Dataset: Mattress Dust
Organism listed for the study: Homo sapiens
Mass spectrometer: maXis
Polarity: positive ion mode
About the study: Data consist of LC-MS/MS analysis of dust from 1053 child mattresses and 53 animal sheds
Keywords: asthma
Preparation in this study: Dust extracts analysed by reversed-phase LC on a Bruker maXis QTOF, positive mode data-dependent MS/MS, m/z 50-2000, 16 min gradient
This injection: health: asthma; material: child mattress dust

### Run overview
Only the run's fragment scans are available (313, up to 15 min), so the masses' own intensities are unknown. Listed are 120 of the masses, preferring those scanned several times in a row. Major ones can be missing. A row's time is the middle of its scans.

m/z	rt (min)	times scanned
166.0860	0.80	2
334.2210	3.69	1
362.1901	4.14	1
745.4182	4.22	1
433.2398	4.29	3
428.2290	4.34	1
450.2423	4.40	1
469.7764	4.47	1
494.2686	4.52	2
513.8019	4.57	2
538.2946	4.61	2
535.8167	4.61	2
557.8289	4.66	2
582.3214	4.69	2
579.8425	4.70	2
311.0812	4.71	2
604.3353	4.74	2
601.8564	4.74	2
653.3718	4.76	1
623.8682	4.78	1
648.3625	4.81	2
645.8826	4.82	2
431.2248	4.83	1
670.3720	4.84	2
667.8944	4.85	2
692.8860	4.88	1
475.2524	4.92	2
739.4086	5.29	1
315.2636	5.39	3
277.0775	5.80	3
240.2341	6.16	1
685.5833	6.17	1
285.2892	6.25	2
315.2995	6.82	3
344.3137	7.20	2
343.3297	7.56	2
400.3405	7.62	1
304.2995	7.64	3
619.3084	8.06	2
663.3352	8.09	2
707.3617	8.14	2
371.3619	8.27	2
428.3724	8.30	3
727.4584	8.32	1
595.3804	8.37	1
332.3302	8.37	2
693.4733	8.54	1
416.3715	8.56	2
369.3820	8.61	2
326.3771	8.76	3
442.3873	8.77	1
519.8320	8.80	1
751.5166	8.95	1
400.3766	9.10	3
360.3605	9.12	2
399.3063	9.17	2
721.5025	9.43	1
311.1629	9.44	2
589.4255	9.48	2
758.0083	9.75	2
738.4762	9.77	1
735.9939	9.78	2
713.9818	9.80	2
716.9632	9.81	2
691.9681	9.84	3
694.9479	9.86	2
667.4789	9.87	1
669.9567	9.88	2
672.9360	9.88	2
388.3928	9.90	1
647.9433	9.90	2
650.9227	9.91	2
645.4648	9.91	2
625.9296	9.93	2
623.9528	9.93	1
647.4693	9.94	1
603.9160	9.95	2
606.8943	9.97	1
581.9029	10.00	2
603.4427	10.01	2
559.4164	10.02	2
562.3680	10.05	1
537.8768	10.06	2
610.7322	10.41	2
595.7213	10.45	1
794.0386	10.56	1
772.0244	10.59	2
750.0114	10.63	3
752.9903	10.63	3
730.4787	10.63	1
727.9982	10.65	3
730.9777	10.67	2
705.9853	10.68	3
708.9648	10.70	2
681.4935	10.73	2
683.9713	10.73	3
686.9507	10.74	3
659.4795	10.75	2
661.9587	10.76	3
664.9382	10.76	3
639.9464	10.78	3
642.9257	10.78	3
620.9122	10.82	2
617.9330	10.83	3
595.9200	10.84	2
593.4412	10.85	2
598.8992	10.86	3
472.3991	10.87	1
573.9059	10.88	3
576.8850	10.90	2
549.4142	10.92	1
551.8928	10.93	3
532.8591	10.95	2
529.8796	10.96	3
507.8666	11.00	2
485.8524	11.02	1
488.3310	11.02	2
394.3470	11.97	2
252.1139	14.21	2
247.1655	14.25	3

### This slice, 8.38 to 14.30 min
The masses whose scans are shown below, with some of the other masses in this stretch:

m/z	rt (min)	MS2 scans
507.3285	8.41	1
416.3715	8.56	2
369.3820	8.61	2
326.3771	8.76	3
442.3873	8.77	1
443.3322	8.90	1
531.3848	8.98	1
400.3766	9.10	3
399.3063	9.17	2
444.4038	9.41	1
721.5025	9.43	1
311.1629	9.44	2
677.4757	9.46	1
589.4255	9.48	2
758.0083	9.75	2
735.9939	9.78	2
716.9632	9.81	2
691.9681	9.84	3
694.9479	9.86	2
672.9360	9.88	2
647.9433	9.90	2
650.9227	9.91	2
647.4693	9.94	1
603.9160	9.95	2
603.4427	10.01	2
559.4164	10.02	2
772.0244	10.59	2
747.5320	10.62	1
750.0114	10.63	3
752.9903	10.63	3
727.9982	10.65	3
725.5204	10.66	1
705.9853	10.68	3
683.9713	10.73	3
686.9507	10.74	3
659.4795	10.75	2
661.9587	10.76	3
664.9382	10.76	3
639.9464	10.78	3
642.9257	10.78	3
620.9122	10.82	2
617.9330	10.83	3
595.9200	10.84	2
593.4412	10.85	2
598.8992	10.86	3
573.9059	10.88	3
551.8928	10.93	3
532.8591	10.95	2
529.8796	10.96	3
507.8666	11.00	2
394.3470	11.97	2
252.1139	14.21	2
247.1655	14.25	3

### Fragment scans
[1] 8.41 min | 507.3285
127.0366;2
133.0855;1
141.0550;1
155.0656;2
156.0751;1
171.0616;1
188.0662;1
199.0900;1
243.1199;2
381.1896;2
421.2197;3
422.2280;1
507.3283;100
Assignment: Tentative composition C29H47O7+. This scan alone may not settle the call.
Ranked candidates for C29H46O7 [M+H]+:
CCCCCCCC(=O)OC1CCC2(C)OC2C(O)C2=C(C)C(=O)OC2(OC)CC(C)=CCCC1C: 0.40
other: 0.60

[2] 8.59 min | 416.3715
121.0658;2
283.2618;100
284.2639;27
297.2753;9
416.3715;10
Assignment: Tentative composition C24H50NO4+.

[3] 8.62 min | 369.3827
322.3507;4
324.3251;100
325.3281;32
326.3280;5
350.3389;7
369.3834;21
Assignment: [M+H]+ of C23H48N2O; probably Stearamidopropyl dimethylamine, CCCCCCCCCCCCCCCCCC(=O)NCCCN(C)C or a near isomer. Class: Fatty Acyls.

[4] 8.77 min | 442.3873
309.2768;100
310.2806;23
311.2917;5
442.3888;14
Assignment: Tentative composition C26H52NO4+. This scan alone may not settle the call.

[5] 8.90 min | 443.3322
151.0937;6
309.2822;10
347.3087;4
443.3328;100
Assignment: Likely formula C23H48O6 ([M+Na]+, ion C23H48NaO6+). Class: Organooxygen compounds. Another ion of the same compound would help confirm this.

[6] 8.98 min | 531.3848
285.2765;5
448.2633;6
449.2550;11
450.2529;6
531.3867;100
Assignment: The ion is C27H56NaO8+. Another ion of the same compound would help confirm this.

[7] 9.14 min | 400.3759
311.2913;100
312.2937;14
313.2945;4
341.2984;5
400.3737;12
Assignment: [M]+ of C24H50NO3; a weak lead is 2-hydroxyethyl-dimethyl-(2-octadecanoyloxyethyl)azanium, CCCCCCCCCCCCCCCCCC(=O)OCC[N+](C)(C)CCO or something close to it.

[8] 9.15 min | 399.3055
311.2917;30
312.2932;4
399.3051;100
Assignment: [M+Na]+ of C21H44O5; a weak lead is 2-[2-[2-(2-tridecan-7-yloxyethoxy)ethoxy]ethoxy]ethanol, CCCCCCC(CCCCCC)OCCOCCOCCOCCO or something close to it. Class: Organooxygen compounds. Another ion of the same compound would help confirm this.

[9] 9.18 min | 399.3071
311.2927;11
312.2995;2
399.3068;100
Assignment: [M+Na]+ of C21H44O5; a weak lead is 2-[2-[2-(2-tridecan-7-yloxyethoxy)ethoxy]ethoxy]ethanol, CCCCCCC(CCCCCC)OCCOCCOCCOCCO or something close to it. Class: Organooxygen compounds. Another ion of the same compound would help confirm this.

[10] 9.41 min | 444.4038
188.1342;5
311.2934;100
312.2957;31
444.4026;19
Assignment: Tentative composition C26H54NO4+.

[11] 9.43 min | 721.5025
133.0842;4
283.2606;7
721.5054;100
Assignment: Likely formula C36H74O12 ([M+Na]+, ion C36H74NaO12+). Another ion of the same compound would help confirm this.

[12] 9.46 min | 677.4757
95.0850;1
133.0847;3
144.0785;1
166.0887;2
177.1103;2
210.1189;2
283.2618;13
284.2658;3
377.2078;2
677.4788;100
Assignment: Likely formula C34H70O11 ([M+Na]+, ion C34H70NaO11+). Another ion of the same compound would help confirm this.

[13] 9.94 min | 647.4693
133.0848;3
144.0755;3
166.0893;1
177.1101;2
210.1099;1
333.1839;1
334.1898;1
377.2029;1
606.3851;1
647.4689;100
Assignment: Likely formula C33H68O10 ([M+Na]+, ion C33H68NaO10+). This scan alone may not settle the call.
Ranked candidates for C33H68O10 [M+Na]+:
CCCCCCCCCCCCCCCOCCOCCOCCOCCOCCOCCOCCOCCOCCO: 0.17
CCCCCCCCCCCCOCC(C)OCC(C)OCC(C)OCCOCCOCCOCCOCCOCCO: 0.07
CCCCCCCCCCCCCOCCOCCOCCOCCOCCOCCOCCOCCOCCOCC: 0.06
other: 0.70

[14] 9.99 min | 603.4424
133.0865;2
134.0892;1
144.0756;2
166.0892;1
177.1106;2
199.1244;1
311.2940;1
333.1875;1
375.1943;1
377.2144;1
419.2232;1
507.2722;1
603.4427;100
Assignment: Likely formula C31H64O9 ([M+Na]+, ion C31H64NaO9+). This scan alone may not settle the call.
Ranked candidates for C31H64O9 [M+Na]+:
CCCCCCCCCCCCCOCCOCCOCCOCCOCCOCCOCCOCCOCC: 0.12
CCCCCCCCCCCCCCCOCCOCCOCCOCCOCCOCCOCCOCCO: 0.04
CCCCCCCCCCCCOCC(C)OCC(C)OCC(C)OCCOCCOCCOCCOCCO: 0.03
other: 0.81

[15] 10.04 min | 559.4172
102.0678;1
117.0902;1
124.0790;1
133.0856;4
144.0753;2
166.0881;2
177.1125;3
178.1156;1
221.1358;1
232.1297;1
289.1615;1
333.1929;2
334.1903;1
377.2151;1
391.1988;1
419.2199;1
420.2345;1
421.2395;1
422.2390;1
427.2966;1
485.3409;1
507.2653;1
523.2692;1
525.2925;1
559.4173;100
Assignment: Likely formula C29H60O8 ([M+Na]+, ion C29H60NaO8+).

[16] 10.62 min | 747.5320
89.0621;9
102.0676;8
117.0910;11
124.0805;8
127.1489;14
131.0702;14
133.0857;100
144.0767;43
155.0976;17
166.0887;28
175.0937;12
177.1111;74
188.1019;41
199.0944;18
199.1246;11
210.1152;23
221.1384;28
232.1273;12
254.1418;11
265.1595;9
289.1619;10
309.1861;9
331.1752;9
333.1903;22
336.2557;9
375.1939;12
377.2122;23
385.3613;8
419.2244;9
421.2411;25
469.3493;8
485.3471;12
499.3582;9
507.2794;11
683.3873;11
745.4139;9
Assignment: Tentative composition C38H76NaO12+. This scan alone may not settle the call.
Ranked candidates for C38H76O12 [M+Na]+:
CCCCCCCCCCCCCCCCCC(=O)OCCOCCOCCOCCOCCOCCOCCOCCOCCOCCO: 0.22
other: 0.78

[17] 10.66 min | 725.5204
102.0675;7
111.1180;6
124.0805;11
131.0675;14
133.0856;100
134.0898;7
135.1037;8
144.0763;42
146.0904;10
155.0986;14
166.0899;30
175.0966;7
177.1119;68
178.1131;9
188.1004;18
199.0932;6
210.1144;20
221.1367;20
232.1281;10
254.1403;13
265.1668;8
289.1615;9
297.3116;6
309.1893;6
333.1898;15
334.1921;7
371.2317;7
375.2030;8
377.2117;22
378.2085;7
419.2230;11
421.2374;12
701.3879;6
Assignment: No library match. No confident formula. Small ions: 146.0904 C5H12N3O2+, 111.1180 C8H15+.

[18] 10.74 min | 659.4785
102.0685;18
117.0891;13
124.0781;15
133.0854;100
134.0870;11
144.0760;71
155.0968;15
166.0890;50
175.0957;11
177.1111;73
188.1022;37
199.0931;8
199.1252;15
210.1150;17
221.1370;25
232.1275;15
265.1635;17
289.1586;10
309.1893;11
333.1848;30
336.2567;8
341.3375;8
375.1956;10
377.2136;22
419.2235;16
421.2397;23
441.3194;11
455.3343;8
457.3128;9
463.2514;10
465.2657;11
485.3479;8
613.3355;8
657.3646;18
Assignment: [M+Na]+ of C34H68O10; a weak lead is CCCCCCCCCCCCCCCCCC(=O)OCCOCCOCCOCCOCCOCCOCCOCCO or something close to it. This scan alone may not settle the call.

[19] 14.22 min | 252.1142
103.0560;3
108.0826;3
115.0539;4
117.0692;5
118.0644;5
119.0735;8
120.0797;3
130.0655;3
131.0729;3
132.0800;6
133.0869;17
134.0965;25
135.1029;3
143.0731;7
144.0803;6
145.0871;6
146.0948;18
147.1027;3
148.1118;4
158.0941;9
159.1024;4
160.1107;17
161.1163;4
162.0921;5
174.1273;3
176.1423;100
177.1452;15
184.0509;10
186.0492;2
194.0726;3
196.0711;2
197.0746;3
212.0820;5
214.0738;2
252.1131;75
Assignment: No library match. Tentative formulas, best first: C14H19ClNO+ 0.39.

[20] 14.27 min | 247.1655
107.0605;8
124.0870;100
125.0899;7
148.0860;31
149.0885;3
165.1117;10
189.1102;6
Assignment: Tentative composition C12H19N6+.

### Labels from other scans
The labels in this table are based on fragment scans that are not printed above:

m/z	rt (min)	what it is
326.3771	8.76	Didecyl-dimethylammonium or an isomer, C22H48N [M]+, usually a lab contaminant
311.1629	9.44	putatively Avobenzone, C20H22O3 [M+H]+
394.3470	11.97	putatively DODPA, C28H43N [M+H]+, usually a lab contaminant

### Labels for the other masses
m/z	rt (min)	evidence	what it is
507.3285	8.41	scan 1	tentatively C29H47O7+
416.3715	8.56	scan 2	tentatively C24H50NO4+
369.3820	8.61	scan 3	likely Stearamidopropyl dimethylamine or an isomer, C23H48N2O [M+H]+, usually a lab contaminant
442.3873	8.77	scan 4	tentatively C26H52NO4+
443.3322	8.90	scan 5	probably C23H48O6 [M+Na]+
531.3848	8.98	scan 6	probably C27H56NaO8+
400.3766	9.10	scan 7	tentatively 2-hydroxyethyl-dimethyl-(2-octadecanoyloxyethyl)azanium or an isomer, C24H50NO3 [M]+, usually a lab contaminant
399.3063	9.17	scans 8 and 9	tentatively 2-[2-[2-(2-tridecan-7-yloxyethoxy)ethoxy]ethoxy]ethanol or an isomer, C21H44O5 [M+Na]+, usually a lab contaminant
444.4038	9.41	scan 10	tentatively C26H54NO4+
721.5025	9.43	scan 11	probably C36H74O12 [M+Na]+
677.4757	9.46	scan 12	probably C34H70O11 [M+Na]+
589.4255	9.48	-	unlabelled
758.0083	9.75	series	likely an ethoxylated polymer, one of a series 44.026 Da apart in neutral mass
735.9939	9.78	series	likely an ethoxylated polymer, one of a series 44.026 Da apart in neutral mass
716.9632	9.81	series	likely an ethoxylated polymer, one of a series 44.026 Da apart in neutral mass
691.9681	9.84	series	likely an ethoxylated polymer, one of a series 44.026 Da apart in neutral mass
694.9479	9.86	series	likely an ethoxylated polymer, one of a series 44.026 Da apart in neutral mass
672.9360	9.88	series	likely an ethoxylated polymer, one of a series 44.026 Da apart in neutral mass
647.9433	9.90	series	likely an ethoxylated polymer, one of a series 44.026 Da apart in neutral mass
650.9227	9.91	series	likely an ethoxylated polymer, one of a series 44.026 Da apart in neutral mass
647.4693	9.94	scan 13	probably C33H68O10 [M+Na]+
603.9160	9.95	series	likely an ethoxylated polymer, one of a series 44.026 Da apart in neutral mass
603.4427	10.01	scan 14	probably C31H64O9 [M+Na]+
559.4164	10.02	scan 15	probably C29H60O8 [M+Na]+
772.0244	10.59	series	likely an ethoxylated polymer, one of a series 44.026 Da apart in neutral mass
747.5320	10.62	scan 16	tentatively C38H76NaO12+, in a PEG-type series, so probably a contaminant
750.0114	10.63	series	likely an ethoxylated polymer, one of a series 44.026 Da apart in neutral mass
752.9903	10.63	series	likely an ethoxylated polymer, one of a series 44.026 Da apart in neutral mass
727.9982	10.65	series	likely an ethoxylated polymer, one of a series 44.026 Da apart in neutral mass
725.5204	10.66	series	likely an ethoxylated polymer, one of a series 44.026 Da apart in neutral mass
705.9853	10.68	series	likely an ethoxylated polymer, one of a series 44.026 Da apart in neutral mass
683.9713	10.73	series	likely an ethoxylated polymer, one of a series 44.026 Da apart in neutral mass
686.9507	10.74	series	likely an ethoxylated polymer, one of a series 44.026 Da apart in neutral mass
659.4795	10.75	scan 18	tentatively CCCCCCCCCCCCCCCCCC(=O)OCCOCCOCCOCCOCCOCCOCCOCCO or an isomer, C34H68O10 [M+Na]+, usually a lab contaminant
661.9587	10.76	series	likely an ethoxylated polymer, one of a series 44.026 Da apart in neutral mass
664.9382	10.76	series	likely an ethoxylated polymer, one of a series 44.026 Da apart in neutral mass
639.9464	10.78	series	likely an ethoxylated polymer, one of a series 44.026 Da apart in neutral mass
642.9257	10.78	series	likely an ethoxylated polymer, one of a series 44.026 Da apart in neutral mass
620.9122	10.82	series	likely an ethoxylated polymer, one of a series 44.026 Da apart in neutral mass
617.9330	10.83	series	likely an ethoxylated polymer, one of a series 44.026 Da apart in neutral mass
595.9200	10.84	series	likely an ethoxylated polymer, one of a series 44.026 Da apart in neutral mass
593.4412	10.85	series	likely an ethoxylated polymer, one of a series 44.026 Da apart in neutral mass
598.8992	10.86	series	likely an ethoxylated polymer, one of a series 44.026 Da apart in neutral mass
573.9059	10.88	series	likely an ethoxylated polymer, one of a series 44.026 Da apart in neutral mass
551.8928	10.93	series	likely an ethoxylated polymer, one of a series 44.026 Da apart in neutral mass
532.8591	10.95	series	likely an ethoxylated polymer, one of a series 44.026 Da apart in neutral mass
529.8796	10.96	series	likely an ethoxylated polymer, one of a series 44.026 Da apart in neutral mass
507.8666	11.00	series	likely an ethoxylated polymer, one of a series 44.026 Da apart in neutral mass
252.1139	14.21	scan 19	unlabelled
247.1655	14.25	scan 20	tentatively C12H19N6+